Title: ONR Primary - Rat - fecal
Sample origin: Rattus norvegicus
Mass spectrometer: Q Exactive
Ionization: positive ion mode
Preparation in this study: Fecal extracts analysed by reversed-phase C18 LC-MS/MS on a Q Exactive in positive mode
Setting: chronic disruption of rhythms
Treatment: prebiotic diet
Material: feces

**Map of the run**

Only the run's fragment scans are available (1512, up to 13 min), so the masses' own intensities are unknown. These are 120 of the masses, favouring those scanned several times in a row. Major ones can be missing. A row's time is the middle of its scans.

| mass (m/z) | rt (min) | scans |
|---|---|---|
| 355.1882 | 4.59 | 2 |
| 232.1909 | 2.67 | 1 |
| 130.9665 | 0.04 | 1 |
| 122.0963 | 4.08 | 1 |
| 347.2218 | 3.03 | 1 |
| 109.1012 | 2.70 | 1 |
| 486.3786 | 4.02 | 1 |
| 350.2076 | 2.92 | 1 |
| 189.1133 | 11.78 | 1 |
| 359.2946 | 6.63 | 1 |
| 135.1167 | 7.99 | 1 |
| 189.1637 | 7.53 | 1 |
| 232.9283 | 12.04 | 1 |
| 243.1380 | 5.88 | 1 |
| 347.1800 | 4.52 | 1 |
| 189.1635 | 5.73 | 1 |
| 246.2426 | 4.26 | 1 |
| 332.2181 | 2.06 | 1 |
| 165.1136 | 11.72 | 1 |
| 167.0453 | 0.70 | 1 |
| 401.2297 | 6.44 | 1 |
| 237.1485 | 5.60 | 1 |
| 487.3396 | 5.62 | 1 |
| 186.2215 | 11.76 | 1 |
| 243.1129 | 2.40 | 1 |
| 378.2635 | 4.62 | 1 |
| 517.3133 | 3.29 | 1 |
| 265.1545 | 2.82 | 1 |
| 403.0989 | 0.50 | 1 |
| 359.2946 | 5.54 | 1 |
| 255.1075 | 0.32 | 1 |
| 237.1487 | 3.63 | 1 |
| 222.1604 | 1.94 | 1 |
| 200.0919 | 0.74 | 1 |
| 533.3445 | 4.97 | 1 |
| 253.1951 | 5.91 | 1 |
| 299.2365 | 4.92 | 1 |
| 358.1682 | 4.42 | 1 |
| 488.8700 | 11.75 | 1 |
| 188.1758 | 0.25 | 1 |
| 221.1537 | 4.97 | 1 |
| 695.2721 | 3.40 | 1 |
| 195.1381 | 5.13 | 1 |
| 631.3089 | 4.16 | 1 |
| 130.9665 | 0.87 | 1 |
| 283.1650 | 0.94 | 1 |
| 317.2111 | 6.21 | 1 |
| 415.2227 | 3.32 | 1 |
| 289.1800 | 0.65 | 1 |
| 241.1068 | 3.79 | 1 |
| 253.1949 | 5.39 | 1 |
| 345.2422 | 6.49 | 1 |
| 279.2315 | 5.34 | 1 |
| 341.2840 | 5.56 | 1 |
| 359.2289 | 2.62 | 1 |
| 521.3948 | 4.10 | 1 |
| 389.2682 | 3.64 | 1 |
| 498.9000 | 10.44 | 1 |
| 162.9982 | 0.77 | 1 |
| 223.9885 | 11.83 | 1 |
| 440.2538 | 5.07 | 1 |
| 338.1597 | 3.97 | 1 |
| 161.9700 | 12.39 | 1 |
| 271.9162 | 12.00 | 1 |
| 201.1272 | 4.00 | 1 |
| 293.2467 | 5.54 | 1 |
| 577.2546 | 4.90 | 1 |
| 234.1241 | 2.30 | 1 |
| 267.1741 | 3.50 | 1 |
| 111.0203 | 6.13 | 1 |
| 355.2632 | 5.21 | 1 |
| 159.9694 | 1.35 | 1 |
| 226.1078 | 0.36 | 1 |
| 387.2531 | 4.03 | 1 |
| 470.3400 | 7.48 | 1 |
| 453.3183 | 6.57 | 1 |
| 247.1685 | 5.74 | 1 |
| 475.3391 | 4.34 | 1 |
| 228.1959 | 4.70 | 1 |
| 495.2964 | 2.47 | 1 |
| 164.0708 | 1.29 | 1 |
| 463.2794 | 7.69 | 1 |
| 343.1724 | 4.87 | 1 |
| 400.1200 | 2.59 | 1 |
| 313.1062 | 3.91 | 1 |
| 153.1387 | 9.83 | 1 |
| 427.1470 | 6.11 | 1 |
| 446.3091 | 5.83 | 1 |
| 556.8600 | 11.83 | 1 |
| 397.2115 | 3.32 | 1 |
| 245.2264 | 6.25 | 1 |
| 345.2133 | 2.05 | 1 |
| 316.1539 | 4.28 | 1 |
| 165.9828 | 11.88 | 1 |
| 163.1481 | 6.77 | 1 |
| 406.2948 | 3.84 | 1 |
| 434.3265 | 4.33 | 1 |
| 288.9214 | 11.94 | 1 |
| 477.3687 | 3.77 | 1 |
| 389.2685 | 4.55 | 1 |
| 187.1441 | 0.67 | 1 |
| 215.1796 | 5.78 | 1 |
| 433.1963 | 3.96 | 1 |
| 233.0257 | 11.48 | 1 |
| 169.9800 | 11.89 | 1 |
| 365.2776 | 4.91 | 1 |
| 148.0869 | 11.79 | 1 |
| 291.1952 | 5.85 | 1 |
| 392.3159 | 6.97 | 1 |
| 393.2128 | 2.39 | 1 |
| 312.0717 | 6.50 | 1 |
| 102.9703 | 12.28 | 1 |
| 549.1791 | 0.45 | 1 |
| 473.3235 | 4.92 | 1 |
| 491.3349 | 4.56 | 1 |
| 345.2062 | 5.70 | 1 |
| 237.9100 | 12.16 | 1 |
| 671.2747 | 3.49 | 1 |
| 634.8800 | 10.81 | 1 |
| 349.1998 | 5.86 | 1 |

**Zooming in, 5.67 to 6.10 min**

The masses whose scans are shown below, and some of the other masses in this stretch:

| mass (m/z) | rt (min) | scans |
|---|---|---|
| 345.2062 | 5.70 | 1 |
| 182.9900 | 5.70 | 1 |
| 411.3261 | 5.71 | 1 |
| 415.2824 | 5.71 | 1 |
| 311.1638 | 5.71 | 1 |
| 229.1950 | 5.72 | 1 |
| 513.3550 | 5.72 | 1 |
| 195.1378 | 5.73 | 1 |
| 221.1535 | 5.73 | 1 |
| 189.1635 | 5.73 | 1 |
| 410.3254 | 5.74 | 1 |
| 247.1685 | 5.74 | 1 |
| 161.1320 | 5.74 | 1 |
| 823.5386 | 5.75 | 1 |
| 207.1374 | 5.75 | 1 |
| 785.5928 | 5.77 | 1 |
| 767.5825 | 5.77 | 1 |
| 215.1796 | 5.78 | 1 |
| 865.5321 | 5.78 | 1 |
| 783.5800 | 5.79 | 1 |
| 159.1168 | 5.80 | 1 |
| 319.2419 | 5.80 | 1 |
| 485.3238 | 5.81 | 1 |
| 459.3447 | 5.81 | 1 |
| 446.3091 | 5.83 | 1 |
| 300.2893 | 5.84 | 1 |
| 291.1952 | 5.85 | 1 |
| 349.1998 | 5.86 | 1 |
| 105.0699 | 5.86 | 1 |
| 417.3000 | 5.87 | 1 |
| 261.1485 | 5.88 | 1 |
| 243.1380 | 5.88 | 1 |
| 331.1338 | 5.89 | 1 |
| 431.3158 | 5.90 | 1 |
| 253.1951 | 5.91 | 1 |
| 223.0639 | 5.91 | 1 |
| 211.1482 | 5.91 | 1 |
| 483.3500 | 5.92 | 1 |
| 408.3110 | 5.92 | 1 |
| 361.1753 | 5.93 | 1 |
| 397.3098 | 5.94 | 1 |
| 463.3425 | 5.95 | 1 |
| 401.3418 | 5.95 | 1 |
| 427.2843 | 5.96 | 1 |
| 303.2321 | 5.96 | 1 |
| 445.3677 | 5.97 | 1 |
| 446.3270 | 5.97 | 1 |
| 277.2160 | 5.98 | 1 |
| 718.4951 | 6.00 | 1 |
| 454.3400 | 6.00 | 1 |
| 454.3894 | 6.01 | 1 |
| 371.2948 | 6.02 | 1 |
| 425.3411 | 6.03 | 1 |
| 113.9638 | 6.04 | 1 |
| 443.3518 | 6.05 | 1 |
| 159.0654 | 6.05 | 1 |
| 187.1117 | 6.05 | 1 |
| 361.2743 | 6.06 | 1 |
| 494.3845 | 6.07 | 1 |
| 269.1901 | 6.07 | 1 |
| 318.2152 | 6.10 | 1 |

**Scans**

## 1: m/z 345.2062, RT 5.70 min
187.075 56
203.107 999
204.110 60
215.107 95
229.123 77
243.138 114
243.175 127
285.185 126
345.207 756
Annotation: Ion C21H29O4+, likely [M+H]+ of C21H28O4; structure open. Estimated probability 0.99. Class: Prenol lipids.
Annotated peaks:
- 187.075: C12H11O2+
- 203.107: C13H15O2+
- 215.107: C14H15O2+
- 229.123: C15H17O2+
- 243.138: C16H19O2+
- 243.175: C17H23O+
- 285.185: C19H25O2+ loss of C2H4O2
- 345.207: precursor
Structure candidates for C21H28O4 [M+H]+, most likely first:
- COC(=O)C1(C)CCCC2(C)c3cc(O)c(C(C)C)cc3C(=O)CC12 (0.13)
- COC(=O)C1(C)CCCC2(C)c3cc(OC)c(C(C)=O)cc3CCC12 (0.10)
- COC(=O)C1(C)CCCC2(C)c3ccc(C(C)C)cc3OC(=O)CC12 (0.05)
- something else (0.72)

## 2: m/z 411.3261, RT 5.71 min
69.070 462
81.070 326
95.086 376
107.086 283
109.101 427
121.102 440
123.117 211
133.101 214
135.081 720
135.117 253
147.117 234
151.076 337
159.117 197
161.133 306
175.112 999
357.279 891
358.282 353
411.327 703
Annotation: Tentative composition C28H43O2+. This scan alone may not settle the call. Estimated probability 0.84.
Annotated peaks:
- 69.070: C5H9+
- 81.070: C6H9+
- 95.086: C7H11+
- 107.086: C8H11+
- 109.101: C8H13+
- 121.102: C9H13+
- 123.117: C9H15+
- 133.101: C10H13+
- 135.081: C9H11O+
- 135.117: C10H15+
- 147.117: C11H15+
- 151.076: C9H11O2+
- 159.117: C12H15+
- 161.133: C12H17+
- 175.112: C12H15O+
- 357.279: C24H37O2+ loss of C4H6
- 411.327: precursor

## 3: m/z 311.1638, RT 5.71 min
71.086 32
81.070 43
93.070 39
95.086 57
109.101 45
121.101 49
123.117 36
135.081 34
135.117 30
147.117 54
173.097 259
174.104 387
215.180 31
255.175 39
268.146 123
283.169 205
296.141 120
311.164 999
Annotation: Tentative composition C20H23O3+. Estimated probability 0.74.
Annotated peaks:
- 71.086: C5H11+
- 81.070: C6H9+
- 93.070: C7H9+
- 95.086: C7H11+
- 109.101: C8H13+
- 121.101: C9H13+
- 123.117: C9H15+
- 135.081: C9H11O+
- 135.117: C10H15+
- 147.117: C11H15+
- 173.097: C12H13O+
- 174.104: C12H14O+•
- 255.175: C18H23O+ loss of C2O2
- 268.146: C18H20O2+•
- 283.169: C19H23O2+ loss of CO
- 296.141: C19H20O3+•
- 311.164: precursor

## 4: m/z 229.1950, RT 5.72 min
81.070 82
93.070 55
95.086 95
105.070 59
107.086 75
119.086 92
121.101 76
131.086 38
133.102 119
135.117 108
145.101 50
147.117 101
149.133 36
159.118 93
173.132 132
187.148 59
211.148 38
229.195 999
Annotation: Composition C17H25+; not identified further. Estimated probability 0.99.
Annotated peaks:
- 81.070: C6H9+
- 93.070: C7H9+
- 95.086: C7H11+
- 105.070: C8H9+
- 107.086: C8H11+
- 119.086: C9H11+
- 121.101: C9H13+
- 131.086: C10H11+ loss of C7H14
- 133.102: C10H13+ loss of C7H12
- 135.117: C10H15+ loss of C7H10
- 145.101: C11H13+ loss of C6H12
- 147.117: C11H15+ loss of C6H10
- 149.133: C11H17+ loss of C6H8
- 159.118: C12H15+ loss of C5H10
- 173.132: C13H17+ loss of C4H8
- 187.148: C14H19+ loss of C3H6
- 229.195: precursor

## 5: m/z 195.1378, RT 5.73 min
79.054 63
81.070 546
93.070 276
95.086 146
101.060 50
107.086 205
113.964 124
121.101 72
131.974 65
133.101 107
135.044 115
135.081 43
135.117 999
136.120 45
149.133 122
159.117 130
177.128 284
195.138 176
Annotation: Composition C12H19O2+; not identified further. Estimated probability 1.00. Class: Lactones.
Annotated peaks:
- 79.054: C6H7+
- 81.070: C6H9+
- 93.070: C7H9+
- 95.086: C7H11+
- 101.060: C5H9O2+ loss of C7H10
- 107.086: C8H11+ loss of C4H8O2
- 121.101: C9H13+ loss of C3H6O2
- 133.101: C10H13+ loss of C2H6O2
- 135.081: C9H11O+ loss of C3H8O
- 135.117: C10H15+ loss of C2H4O2
- 149.133: C11H17+ loss of CH2O2
- 159.117: C12H15+ loss of 2 H2O
- 177.128: C12H17O+ loss of H2O
- 195.138: precursor

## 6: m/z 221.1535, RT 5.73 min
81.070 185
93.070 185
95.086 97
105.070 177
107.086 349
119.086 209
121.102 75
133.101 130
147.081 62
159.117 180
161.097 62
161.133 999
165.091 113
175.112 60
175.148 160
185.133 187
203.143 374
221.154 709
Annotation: Composition C14H21O2+; not identified further. Estimated probability 1.00.
Annotated peaks:
- 81.070: C6H9+
- 93.070: C7H9+
- 95.086: C7H11+
- 105.070: C8H9+
- 107.086: C8H11+
- 119.086: C9H11+
- 121.102: C9H13+
- 133.101: C10H13+ loss of C4H8O2
- 147.081: C10H11O+ loss of C4H10O
- 159.117: C12H15+ loss of C2H6O2
- 161.097: C11H13O+ loss of C3H8O
- 161.133: C12H17+ loss of C2H4O2
- 165.091: C10H13O2+ loss of C4H8
- 175.112: C12H15O+ loss of C2H6O
- 175.148: C13H19+ loss of CH2O2
- 185.133: C14H17+ loss of 2 H2O
- 203.143: C14H19O+ loss of H2O
- 221.154: precursor

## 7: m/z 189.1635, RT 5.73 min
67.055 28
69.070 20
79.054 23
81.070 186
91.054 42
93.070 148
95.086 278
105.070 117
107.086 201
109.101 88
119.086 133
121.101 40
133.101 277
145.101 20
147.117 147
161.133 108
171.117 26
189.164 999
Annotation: Composition C14H21+; not identified further. Estimated probability 1.00.
Annotated peaks:
- 67.055: C5H7+
- 69.070: C5H9+
- 79.054: C6H7+
- 81.070: C6H9+
- 91.054: C7H7+ loss of C7H14
- 93.070: C7H9+ loss of C7H12
- 95.086: C7H11+ loss of C7H10
- 105.070: C8H9+ loss of C6H12
- 107.086: C8H11+ loss of C6H10
- 109.101: C8H13+ loss of C6H8
- 119.086: C9H11+ loss of C5H10
- 121.101: C9H13+ loss of C5H8
- 133.101: C10H13+ loss of C4H8
- 145.101: C11H13+ loss of C3H8
- 147.117: C11H15+ loss of C3H6
- 161.133: C12H17+ loss of C2H4
- 189.164: precursor

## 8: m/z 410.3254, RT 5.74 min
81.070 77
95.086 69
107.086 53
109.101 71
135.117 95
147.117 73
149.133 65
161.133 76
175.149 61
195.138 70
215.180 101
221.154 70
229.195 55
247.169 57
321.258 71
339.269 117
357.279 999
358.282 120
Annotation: [M+NH4]+, C24H40O4, CC(CCC(=O)O)C1CCC2C3CCC4CC(O)CCC4(C)C3CC(O)C12C, Deoxycholic acid [level 2] Could also be ChenoDeoxyCholic acid (CC(CCC(=O)O)C1CCC2C3C(O)CC4CC(O)CCC4(C)C3CCC12C). (Steroids and steroid derivatives).
Annotated peaks:
- 81.070: C6H9+
- 95.086: C7H11+
- 107.086: C8H11+
- 109.101: C8H13+
- 135.117: C10H15+
- 147.117: C11H15+
- 149.133: C11H17+
- 161.133: C12H17+
- 175.149: C13H19+
- 195.138: C12H19O2+
- 215.180: C16H23+
- 221.154: C14H21O2+
- 321.258: C24H33+
- 339.269: C24H35O+
- 357.279: C24H37O2+ loss of 2 H2O + NH3

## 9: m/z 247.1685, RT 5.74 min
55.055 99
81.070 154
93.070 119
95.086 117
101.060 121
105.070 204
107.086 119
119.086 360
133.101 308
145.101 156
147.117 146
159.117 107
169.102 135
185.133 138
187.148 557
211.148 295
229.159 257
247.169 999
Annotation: Composition C16H23O2+; not identified further. Estimated probability 1.00.
Annotated peaks:
- 55.055: C4H7+
- 81.070: C6H9+
- 93.070: C7H9+
- 95.086: C7H11+
- 101.060: C5H9O2+
- 105.070: C8H9+
- 107.086: C8H11+
- 119.086: C9H11+
- 133.101: C10H13+
- 145.101: C11H13+
- 147.117: C11H15+
- 159.117: C12H15+ loss of C4H8O2
- 169.102: C13H13+
- 185.133: C14H17+ loss of C2H6O2
- 187.148: C14H19+ loss of C2H4O2
- 211.148: C16H19+ loss of 2 H2O
- 229.159: C16H21O+ loss of H2O
- 247.169: precursor

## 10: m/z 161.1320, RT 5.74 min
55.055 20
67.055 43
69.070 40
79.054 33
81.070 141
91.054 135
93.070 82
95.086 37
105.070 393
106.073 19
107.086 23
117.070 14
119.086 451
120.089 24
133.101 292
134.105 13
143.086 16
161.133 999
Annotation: Composition C12H17+; not identified further. Estimated probability 0.99.
Annotated peaks:
- 55.055: C4H7+
- 67.055: C5H7+ loss of C7H10
- 69.070: C5H9+ loss of C7H8
- 79.054: C6H7+ loss of C6H10
- 81.070: C6H9+ loss of C6H8
- 91.054: C7H7+ loss of C5H10
- 93.070: C7H9+ loss of C5H8
- 95.086: C7H11+ loss of C5H6
- 105.070: C8H9+ loss of C4H8
- 107.086: C8H11+ loss of C4H6
- 119.086: C9H11+ loss of C3H6
- 133.101: C10H13+ loss of C2H4
- 161.133: precursor

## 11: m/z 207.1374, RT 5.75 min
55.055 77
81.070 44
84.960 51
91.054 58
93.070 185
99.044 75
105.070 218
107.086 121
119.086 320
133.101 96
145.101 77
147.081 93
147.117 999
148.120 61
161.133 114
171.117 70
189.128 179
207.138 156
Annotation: Composition C13H19O2+; not identified further. Estimated probability 1.00.
Annotated peaks:
- 55.055: C4H7+
- 81.070: C6H9+
- 91.054: C7H7+
- 93.070: C7H9+
- 99.044: C5H7O2+
- 105.070: C8H9+
- 107.086: C8H11+
- 119.086: C9H11+ loss of C4H8O2
- 133.101: C10H13+ loss of C3H6O2
- 145.101: C11H13+ loss of C2H6O2
- 147.081: C10H11O+ loss of C3H8O
- 147.117: C11H15+ loss of C2H4O2
- 161.133: C12H17+ loss of CH2O2
- 171.117: C13H15+ loss of 2 H2O
- 189.128: C13H17O+ loss of H2O
- 207.138: precursor

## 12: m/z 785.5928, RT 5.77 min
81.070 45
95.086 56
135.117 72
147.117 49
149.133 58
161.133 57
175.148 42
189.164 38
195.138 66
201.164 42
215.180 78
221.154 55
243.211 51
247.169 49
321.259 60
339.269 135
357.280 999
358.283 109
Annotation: Elutes with scan 8, and the two masses fit one molecule, C24H40O4, as [M+NH4]+ there and [2M+H]+ here. The ion is then C48H81O8+.
Annotated peaks:
- 81.070: C6H9+
- 95.086: C7H11+
- 135.117: C10H15+
- 147.117: C11H15+
- 149.133: C11H17+
- 161.133: C12H17+
- 175.148: C13H19+
- 195.138: C12H19O2+
- 201.164: C15H21+
- 215.180: C16H23+
- 221.154: C14H21O2+
- 243.211: C18H27+
- 247.169: C16H23O2+
- 321.259: C24H33+
- 339.269: C24H35O+
- 357.280: C24H37O2+

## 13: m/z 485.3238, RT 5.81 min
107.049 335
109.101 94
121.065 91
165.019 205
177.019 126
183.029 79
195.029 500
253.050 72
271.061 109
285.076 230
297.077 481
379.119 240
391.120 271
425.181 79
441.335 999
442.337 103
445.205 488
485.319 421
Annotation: Mass differences fit CO2 to 441.335. By mass alone: 109.101 C8H13+, 107.049 C7H7O+.

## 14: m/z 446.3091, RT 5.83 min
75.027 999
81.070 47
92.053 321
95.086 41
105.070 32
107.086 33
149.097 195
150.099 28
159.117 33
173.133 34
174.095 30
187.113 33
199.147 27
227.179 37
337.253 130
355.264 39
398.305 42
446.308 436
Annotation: Tentative composition C27H44NO2S+. Estimated probability 0.51.
Annotated peaks:
- 75.027: C3H7S+
- 81.070: C6H9+
- 92.053: C3H10NS+
- 95.086: C7H11+
- 149.097: C10H13O+
- 337.253: C24H33O+
- 398.305: C26H40NO2+ loss of CH4S
- 446.308: precursor
Structure candidates for C27H45NO3S [M+H-H2O]+, most likely first:
- CSCCNC(=O)CCC(C)C1CCC2C3C(O)CC4CC(=O)CCC4(C)C3CCC12C (in silico) (0.13)
- something else (0.87)

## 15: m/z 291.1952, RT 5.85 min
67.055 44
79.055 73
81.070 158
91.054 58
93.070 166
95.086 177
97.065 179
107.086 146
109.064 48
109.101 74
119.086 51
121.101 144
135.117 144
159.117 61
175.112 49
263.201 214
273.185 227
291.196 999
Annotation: Composition C18H27O3+; not identified further. Estimated probability 1.00.
Annotated peaks:
- 67.055: C5H7+
- 79.055: C6H7+
- 81.070: C6H9+
- 91.054: C7H7+
- 93.070: C7H9+
- 95.086: C7H11+
- 97.065: C6H9O+
- 107.086: C8H11+
- 109.064: C7H9O+
- 109.101: C8H13+
- 119.086: C9H11+
- 121.101: C9H13+
- 135.117: C10H15+
- 159.117: C12H15+
- 175.112: C12H15O+
- 263.201: C17H27O2+ loss of CO
- 273.185: C18H25O2+ loss of H2O
- 291.196: precursor
Structure candidates for C18H26O3 [M+H]+, most likely first:
- oxabolone, CC12CCC3C4CCC(=O)C(O)=C4CCC3C1CCC2O (0.48)
- something else (0.52)

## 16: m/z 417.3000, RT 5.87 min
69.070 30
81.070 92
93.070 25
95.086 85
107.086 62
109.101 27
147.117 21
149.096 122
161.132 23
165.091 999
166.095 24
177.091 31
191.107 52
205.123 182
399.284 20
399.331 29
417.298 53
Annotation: Ion C26H41O4+, likely [M+H]+ of C26H40O4; structure open. Estimated probability 0.73.
Annotated peaks:
- 81.070: C6H9+
- 95.086: C7H11+
- 107.086: C8H11+
- 149.096: C10H13O+
- 165.091: C10H13O2+
- 191.107: C12H15O2+
- 205.123: C13H17O2+
- 417.298: precursor

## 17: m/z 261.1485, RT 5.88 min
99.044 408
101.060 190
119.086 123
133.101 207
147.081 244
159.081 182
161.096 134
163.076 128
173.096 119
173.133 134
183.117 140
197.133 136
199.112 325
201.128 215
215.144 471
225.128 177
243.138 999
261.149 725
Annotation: Ion C16H21O3+, likely [M+H]+ of C16H20O3; structure open. Estimated probability 0.81.
Annotated peaks:
- 99.044: C5H7O2+
- 101.060: C5H9O2+
- 119.086: C9H11+
- 133.101: C10H13+
- 147.081: C10H11O+
- 159.081: C11H11O+
- 161.096: C11H13O+
- 163.076: C10H11O2+ loss of C6H10O
- 173.096: C12H13O+ loss of C4H8O2
- 173.133: C13H17+ loss of C3H4O3
- 183.117: C14H15+ loss of C2H6O3
- 197.133: C15H17+ loss of CH2O2 + H2O
- 199.112: C14H15O+ loss of C2H6O2
- 201.128: C14H17O+ loss of C2H4O2
- 215.144: C15H19O+ loss of CH2O2
- 225.128: C16H17O+ loss of 2 H2O
- 243.138: C16H19O2+ loss of H2O
- 261.149: precursor
Structure candidates, most likely first:
- CC(O)C=CC1C=CC(=O)C1=CCCCCCC(=O)O as [M+H-H2O]+ (0.05)
- CC=CCC1C=CC(=O)C1=CCC1CCCC(=O)O1 as [M+H]+ (0.05)
- something else (0.90)

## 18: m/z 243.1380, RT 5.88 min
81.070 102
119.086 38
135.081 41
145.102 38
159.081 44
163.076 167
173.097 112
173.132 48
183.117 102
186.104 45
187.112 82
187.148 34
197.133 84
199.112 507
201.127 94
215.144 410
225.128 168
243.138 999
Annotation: Appears at about the same time as scan 17, and the two masses fit one molecule, C16H20O3, as [M+H]+ there and [M+H-H2O]+ here. The ion is then C16H19O2+.
Annotated peaks:
- 81.070: C6H9+
- 119.086: C9H11+
- 135.081: C9H11O+
- 145.102: C11H13+ loss of C5H6O2
- 159.081: C11H11O+ loss of C5H8O
- 163.076: C10H11O2+ loss of C6H8
- 173.097: C12H13O+ loss of C4H6O
- 173.132: C13H17+ loss of C3H2O2
- 183.117: C14H15+ loss of C2H4O2
- 187.112: C13H15O+ loss of C3H4O
- 187.148: C14H19+ loss of C2O2
- 197.133: C15H17+ loss of CH2O2
- 199.112: C14H15O+ loss of C2H4O
- 201.127: C14H17O+ loss of C2H2O
- 215.144: C15H19O+ loss of CO
- 225.128: C16H17O+ loss of H2O
- 243.138: precursor

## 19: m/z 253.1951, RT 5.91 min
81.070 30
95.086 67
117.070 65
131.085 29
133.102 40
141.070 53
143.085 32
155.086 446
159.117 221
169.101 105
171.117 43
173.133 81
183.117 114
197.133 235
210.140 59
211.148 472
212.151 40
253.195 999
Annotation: Composition C19H25+; not identified further. Estimated probability 1.00.
Annotated peaks:
- 81.070: C6H9+
- 95.086: C7H11+
- 117.070: C9H9+
- 131.085: C10H11+
- 133.102: C10H13+
- 141.070: C11H9+
- 143.085: C11H11+
- 155.086: C12H11+ loss of C7H14
- 159.117: C12H15+ loss of C7H10
- 169.101: C13H13+ loss of C6H12
- 171.117: C13H15+ loss of C6H10
- 173.133: C13H17+ loss of C6H8
- 183.117: C14H15+ loss of C5H10
- 197.133: C15H17+ loss of C4H8
- 210.140: C16H18+•
- 211.148: C16H19+ loss of C3H6
- 253.195: precursor

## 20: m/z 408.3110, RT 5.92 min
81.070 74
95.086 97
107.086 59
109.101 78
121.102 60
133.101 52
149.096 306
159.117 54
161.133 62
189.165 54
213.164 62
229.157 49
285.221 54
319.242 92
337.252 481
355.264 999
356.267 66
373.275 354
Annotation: Ion C24H42NO4+, likely [M+NH4]+ of C24H38O4; structure open. Estimated probability 0.92. Class: Steroids and steroid derivatives.
Annotated peaks:
- 81.070: C6H9+
- 95.086: C7H11+
- 107.086: C8H11+
- 109.101: C8H13+
- 121.102: C9H13+
- 133.101: C10H13+
- 149.096: C10H13O+
- 159.117: C12H15+
- 161.133: C12H17+
- 189.165: C14H21+
- 213.164: C16H21+
- 319.242: C24H31+
- 337.252: C24H33O+
- 355.264: C24H35O2+ loss of 2 H2O + NH3
- 373.275: C24H37O3+ loss of H2O + NH3
Structure candidates for C24H38O4 [M+NH4]+, most likely first:
- 12alpha-hydroxy-3-oxo-5beta-cholan-24-oate, CC(CCC(=O)O)C1CCC2C3CCC4CC(=O)CCC4(C)C3CC(O)C12C (0.21)
- 7alpha-hydroxy-3-oxo-5beta-cholan-24-oate, CC(CCC(=O)O)C1CCC2C3C(O)CC4CC(=O)CCC4(C)C3CCC12C (0.20)
- 6beta-Hydroxy-3-oxo-5beta-cholan-24-oic Acid, CC(CCC(=O)O)C1CCC2C3CC(O)C4CC(=O)CCC4(C)C3CCC12C (0.05)
- something else (0.54)

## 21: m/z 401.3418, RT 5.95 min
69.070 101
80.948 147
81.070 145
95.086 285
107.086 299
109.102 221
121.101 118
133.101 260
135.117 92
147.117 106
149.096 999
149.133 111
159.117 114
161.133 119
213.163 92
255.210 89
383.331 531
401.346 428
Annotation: Composition C27H45O2+; not identified further. Estimated probability 1.00. Class: Steroids and steroid derivatives.
Annotated peaks:
- 69.070: C5H9+
- 81.070: C6H9+
- 95.086: C7H11+
- 107.086: C8H11+
- 109.102: C8H13+
- 121.101: C9H13+
- 133.101: C10H13+
- 135.117: C10H15+
- 147.117: C11H15+
- 149.096: C10H13O+
- 149.133: C11H17+
- 159.117: C12H15+
- 161.133: C12H17+
- 255.210: C19H27+
- 383.331: C27H43O+ loss of H2O
- 401.346: precursor

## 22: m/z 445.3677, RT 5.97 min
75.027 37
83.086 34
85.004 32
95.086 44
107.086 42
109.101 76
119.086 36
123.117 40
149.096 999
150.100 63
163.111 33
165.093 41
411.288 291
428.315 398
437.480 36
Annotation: Tentative composition C29H49O3+. Estimated probability 0.75.
Annotated peaks:
- 95.086: C7H11+
- 107.086: C8H11+
- 109.101: C8H13+
- 149.096: C10H13O+

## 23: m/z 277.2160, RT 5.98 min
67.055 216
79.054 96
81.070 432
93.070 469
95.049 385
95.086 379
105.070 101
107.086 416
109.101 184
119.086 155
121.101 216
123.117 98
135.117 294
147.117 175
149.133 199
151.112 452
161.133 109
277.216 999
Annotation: Composition C18H29O2+; not identified further. Estimated probability 1.00.
Annotated peaks:
- 67.055: C5H7+
- 79.054: C6H7+
- 81.070: C6H9+
- 93.070: C7H9+
- 95.049: C6H7O+
- 95.086: C7H11+
- 105.070: C8H9+
- 107.086: C8H11+
- 109.101: C8H13+
- 119.086: C9H11+
- 121.101: C9H13+
- 123.117: C9H15+
- 135.117: C10H15+
- 147.117: C11H15+
- 149.133: C11H17+
- 151.112: C10H15O+
- 161.133: C12H17+
- 277.216: precursor

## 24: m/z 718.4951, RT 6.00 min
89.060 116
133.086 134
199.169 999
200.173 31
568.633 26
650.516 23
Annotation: Tentatively CCCCCCCCCC(=O)OCCOCCOCCOCCOCCOCCOCCOCCOCCOCCOCCOCCO (C34H68O14, [M+NH4]+). Estimated probability 0.62. Class: Fatty Acyls.
Annotated peaks:
- 89.060: C4H9O2+
- 133.086: C6H13O3+
- 199.169: C12H23O2+
Structure candidates for C34H68O14 [M+NH4]+, most likely first:
- CCCCCCCCCC(=O)OCCOCCOCCOCCOCCOCCOCCOCCOCCOCCOCCOCCO (0.62)
- something else (0.38)

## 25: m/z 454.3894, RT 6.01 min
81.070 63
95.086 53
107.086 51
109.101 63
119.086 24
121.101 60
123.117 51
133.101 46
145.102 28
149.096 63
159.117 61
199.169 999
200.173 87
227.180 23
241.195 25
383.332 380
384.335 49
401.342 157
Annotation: Tentatively 5beta-cholestane-3alpha,7alpha,12alpha,26-tetrol, CC(CO)CCCC(C)C1CCC2C3C(O)CC4CC(O)CCC4(C)C3CC(O)C12C or a related isomer (C27H48O4, [M+NH4]+). Estimated probability 0.60. Class: Steroids and steroid derivatives.
Annotated peaks:
- 81.070: C6H9+
- 95.086: C7H11+
- 107.086: C8H11+
- 109.101: C8H13+
- 121.101: C9H13+
- 123.117: C9H15+
- 133.101: C10H13+
- 149.096: C10H13O+
- 159.117: C12H15+
- 199.169: C12H23O2+
- 383.332: C27H43O+
- 401.342: C27H45O2+ loss of 2 H2O + NH3
Structure candidates for C27H48O4 [M+NH4]+, most likely first:
- 5beta-cholestane-3alpha,7alpha,12alpha,26-tetrol, CC(CO)CCCC(C)C1CCC2C3C(O)CC4CC(O)CCC4(C)C3CC(O)C12C (0.15)
- 5beta-Cholestane-3alpha,7alpha,12alpha,23-tetrol, CC(C)CC(O)CC(C)C1CCC2C3C(O)CC4CC(O)CCC4(C)C3CC(O)C12C (0.06)
- 5beta-cholestane-3alpha,7alpha,12alpha,24-tetrol, CC(C)C(O)CCC(C)C1CCC2C3C(O)CC4CC(O)CCC4(C)C3CC(O)C12C (0.05)
- CCC1C(O)C2C(CC(O)C3(C)C(C(C)CC(C)CO)CCC23)C2(C)CCC(O)CC12 (0.04)
- Cholestane-3,7,12,25-tetrol, CC(CCCC(C)(C)O)C1CCC2C3C(O)CC4CC(O)CCC4(C)C3CC(O)C12C (0.03)
- something else (0.67)

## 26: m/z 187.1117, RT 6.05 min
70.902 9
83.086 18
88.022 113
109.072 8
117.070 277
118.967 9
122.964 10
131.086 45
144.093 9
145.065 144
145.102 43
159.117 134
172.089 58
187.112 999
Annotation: Composition C13H15O+; not identified further. Estimated probability 1.00.
Annotated peaks:
- 83.086: C6H11+
- 117.070: C9H9+ loss of C4H6O
- 131.086: C10H11+ loss of C3H4O
- 145.065: C10H9O+ loss of C3H6
- 145.102: C11H13+ loss of C2H2O
- 159.117: C12H15+ loss of CO
- 172.089: C12H12O+•
- 187.112: precursor

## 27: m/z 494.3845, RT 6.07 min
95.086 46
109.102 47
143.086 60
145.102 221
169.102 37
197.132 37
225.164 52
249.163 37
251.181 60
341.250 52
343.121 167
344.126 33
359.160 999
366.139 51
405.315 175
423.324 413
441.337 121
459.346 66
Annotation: By mass alone: 145.102 C11H13+, 143.086 C11H11+.

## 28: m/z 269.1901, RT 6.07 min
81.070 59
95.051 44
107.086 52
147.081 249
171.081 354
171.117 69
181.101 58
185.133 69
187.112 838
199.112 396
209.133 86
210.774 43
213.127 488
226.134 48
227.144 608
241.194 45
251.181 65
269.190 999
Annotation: Composition C19H25O+; not identified further. Estimated probability 1.00. Class: Prenol lipids.
Annotated peaks:
- 81.070: C6H9+
- 107.086: C8H11+
- 147.081: C10H11O+
- 171.081: C12H11O+ loss of C7H14
- 171.117: C13H15+ loss of C6H10O
- 181.101: C14H13+ loss of C5H12O
- 185.133: C14H17+ loss of C5H8O
- 187.112: C13H15O+ loss of C6H10
- 199.112: C14H15O+ loss of C5H10
- 209.133: C16H17+ loss of C3H8O
- 213.127: C15H17O+ loss of C4H8
- 227.144: C16H19O+ loss of C3H6
- 269.190: precursor

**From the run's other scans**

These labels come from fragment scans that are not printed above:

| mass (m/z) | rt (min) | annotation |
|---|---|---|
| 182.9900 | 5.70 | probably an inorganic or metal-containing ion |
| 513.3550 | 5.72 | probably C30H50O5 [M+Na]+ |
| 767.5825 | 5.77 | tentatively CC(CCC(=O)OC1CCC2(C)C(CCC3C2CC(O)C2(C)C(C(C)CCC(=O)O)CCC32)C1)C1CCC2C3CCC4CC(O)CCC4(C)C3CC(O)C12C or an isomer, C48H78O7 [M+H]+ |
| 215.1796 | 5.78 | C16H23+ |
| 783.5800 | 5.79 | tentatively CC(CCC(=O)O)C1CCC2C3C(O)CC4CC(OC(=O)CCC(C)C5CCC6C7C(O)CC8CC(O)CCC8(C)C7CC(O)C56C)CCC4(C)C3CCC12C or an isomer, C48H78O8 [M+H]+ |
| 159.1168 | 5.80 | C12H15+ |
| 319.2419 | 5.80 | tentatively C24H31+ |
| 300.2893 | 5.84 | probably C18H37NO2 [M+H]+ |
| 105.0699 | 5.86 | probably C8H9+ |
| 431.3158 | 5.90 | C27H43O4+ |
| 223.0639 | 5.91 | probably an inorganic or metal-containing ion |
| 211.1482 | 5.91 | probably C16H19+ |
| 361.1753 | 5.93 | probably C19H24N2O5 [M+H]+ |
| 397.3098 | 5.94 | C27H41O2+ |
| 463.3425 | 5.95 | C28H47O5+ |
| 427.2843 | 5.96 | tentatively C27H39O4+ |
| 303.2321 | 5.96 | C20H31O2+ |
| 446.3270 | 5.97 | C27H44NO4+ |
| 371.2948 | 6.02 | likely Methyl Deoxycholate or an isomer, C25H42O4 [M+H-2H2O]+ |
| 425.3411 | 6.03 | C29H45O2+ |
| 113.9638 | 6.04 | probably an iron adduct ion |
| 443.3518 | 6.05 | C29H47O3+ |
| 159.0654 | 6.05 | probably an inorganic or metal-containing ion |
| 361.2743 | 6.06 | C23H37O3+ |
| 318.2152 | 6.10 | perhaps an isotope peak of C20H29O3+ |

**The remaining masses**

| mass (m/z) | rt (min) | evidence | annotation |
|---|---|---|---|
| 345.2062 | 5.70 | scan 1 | probably C21H28O4 [M+H]+ |
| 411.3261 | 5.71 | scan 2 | tentatively C28H43O2+ |
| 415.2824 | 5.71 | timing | probably [M+Na]+ of the molecule that gives 410.3254 (putatively Deoxycholic acid or an isomer) |
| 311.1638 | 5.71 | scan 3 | tentatively C20H23O3+ |
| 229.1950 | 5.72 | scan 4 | C17H25+ |
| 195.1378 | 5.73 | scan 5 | C12H19O2+ |
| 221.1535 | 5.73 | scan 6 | C14H21O2+ |
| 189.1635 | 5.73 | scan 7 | C14H21+ |
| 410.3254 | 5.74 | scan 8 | putatively Deoxycholic acid or an isomer, C24H40O4 [M+NH4]+ |
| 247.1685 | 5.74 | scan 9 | C16H23O2+ |
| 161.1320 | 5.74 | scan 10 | C12H17+ |
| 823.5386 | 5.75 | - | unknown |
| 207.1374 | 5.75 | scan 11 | C13H19O2+ |
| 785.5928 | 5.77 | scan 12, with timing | probably [2M+H]+ of the molecule that gives 410.3254 (putatively Deoxycholic acid or an isomer) |
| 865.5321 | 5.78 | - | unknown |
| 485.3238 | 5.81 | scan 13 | unknown |
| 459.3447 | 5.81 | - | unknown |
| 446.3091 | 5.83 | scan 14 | tentatively C27H44NO2S+ |
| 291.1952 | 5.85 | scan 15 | C18H27O3+ |
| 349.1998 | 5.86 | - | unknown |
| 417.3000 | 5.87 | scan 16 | probably C26H40O4 [M+H]+ |
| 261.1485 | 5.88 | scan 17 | probably C16H20O3 [M+H]+ |
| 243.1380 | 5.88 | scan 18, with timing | probably [M+H-H2O]+ of the molecule that gives 261.1485 (C16H20O3) |
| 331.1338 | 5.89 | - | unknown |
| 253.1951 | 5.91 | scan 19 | C19H25+ |
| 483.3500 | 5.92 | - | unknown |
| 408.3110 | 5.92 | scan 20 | probably C24H38O4 [M+NH4]+ |
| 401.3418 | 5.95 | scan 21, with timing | probably [M+H-2H2O]+ of the molecule that gives 454.3894 (C27H48O4) |
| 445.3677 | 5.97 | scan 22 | tentatively C29H49O3+ |
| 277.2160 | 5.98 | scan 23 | C18H29O2+ |
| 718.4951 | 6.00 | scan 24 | tentatively CCCCCCCCCC(=O)OCCOCCOCCOCCOCCOCCOCCOCCOCCOCCOCCOCCO, C34H68O14 [M+NH4]+, usually a lab contaminant |
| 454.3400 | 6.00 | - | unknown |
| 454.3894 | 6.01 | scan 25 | tentatively 5beta-cholestane-3alpha,7alpha,12alpha,26-tetrol or an isomer, C27H48O4 [M+NH4]+ |
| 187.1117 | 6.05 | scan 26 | C13H15O+ |
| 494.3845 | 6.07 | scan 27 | unknown |
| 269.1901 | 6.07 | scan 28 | C19H25O+ |

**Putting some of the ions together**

- At 5.74 min, 3 masses probably come from one molecule, putatively Deoxycholic acid or an isomer (C24H40O4): 410.3254 [M+NH4]+, 415.2824 [M+Na]+ and 785.5928 [2M+H]+.
- At 5.88 min, 2 masses probably come from one molecule, C16H20O3: 261.1485 [M+H]+ and 243.1380 [M+H-H2O]+.
- At 6.01 min, 2 masses probably come from one molecule, tentatively 5beta-cholestane-3alpha,7alpha,12alpha,26-tetrol or an isomer (C27H48O4): 454.3894 [M+NH4]+ and 401.3418 [M+H-2H2O]+.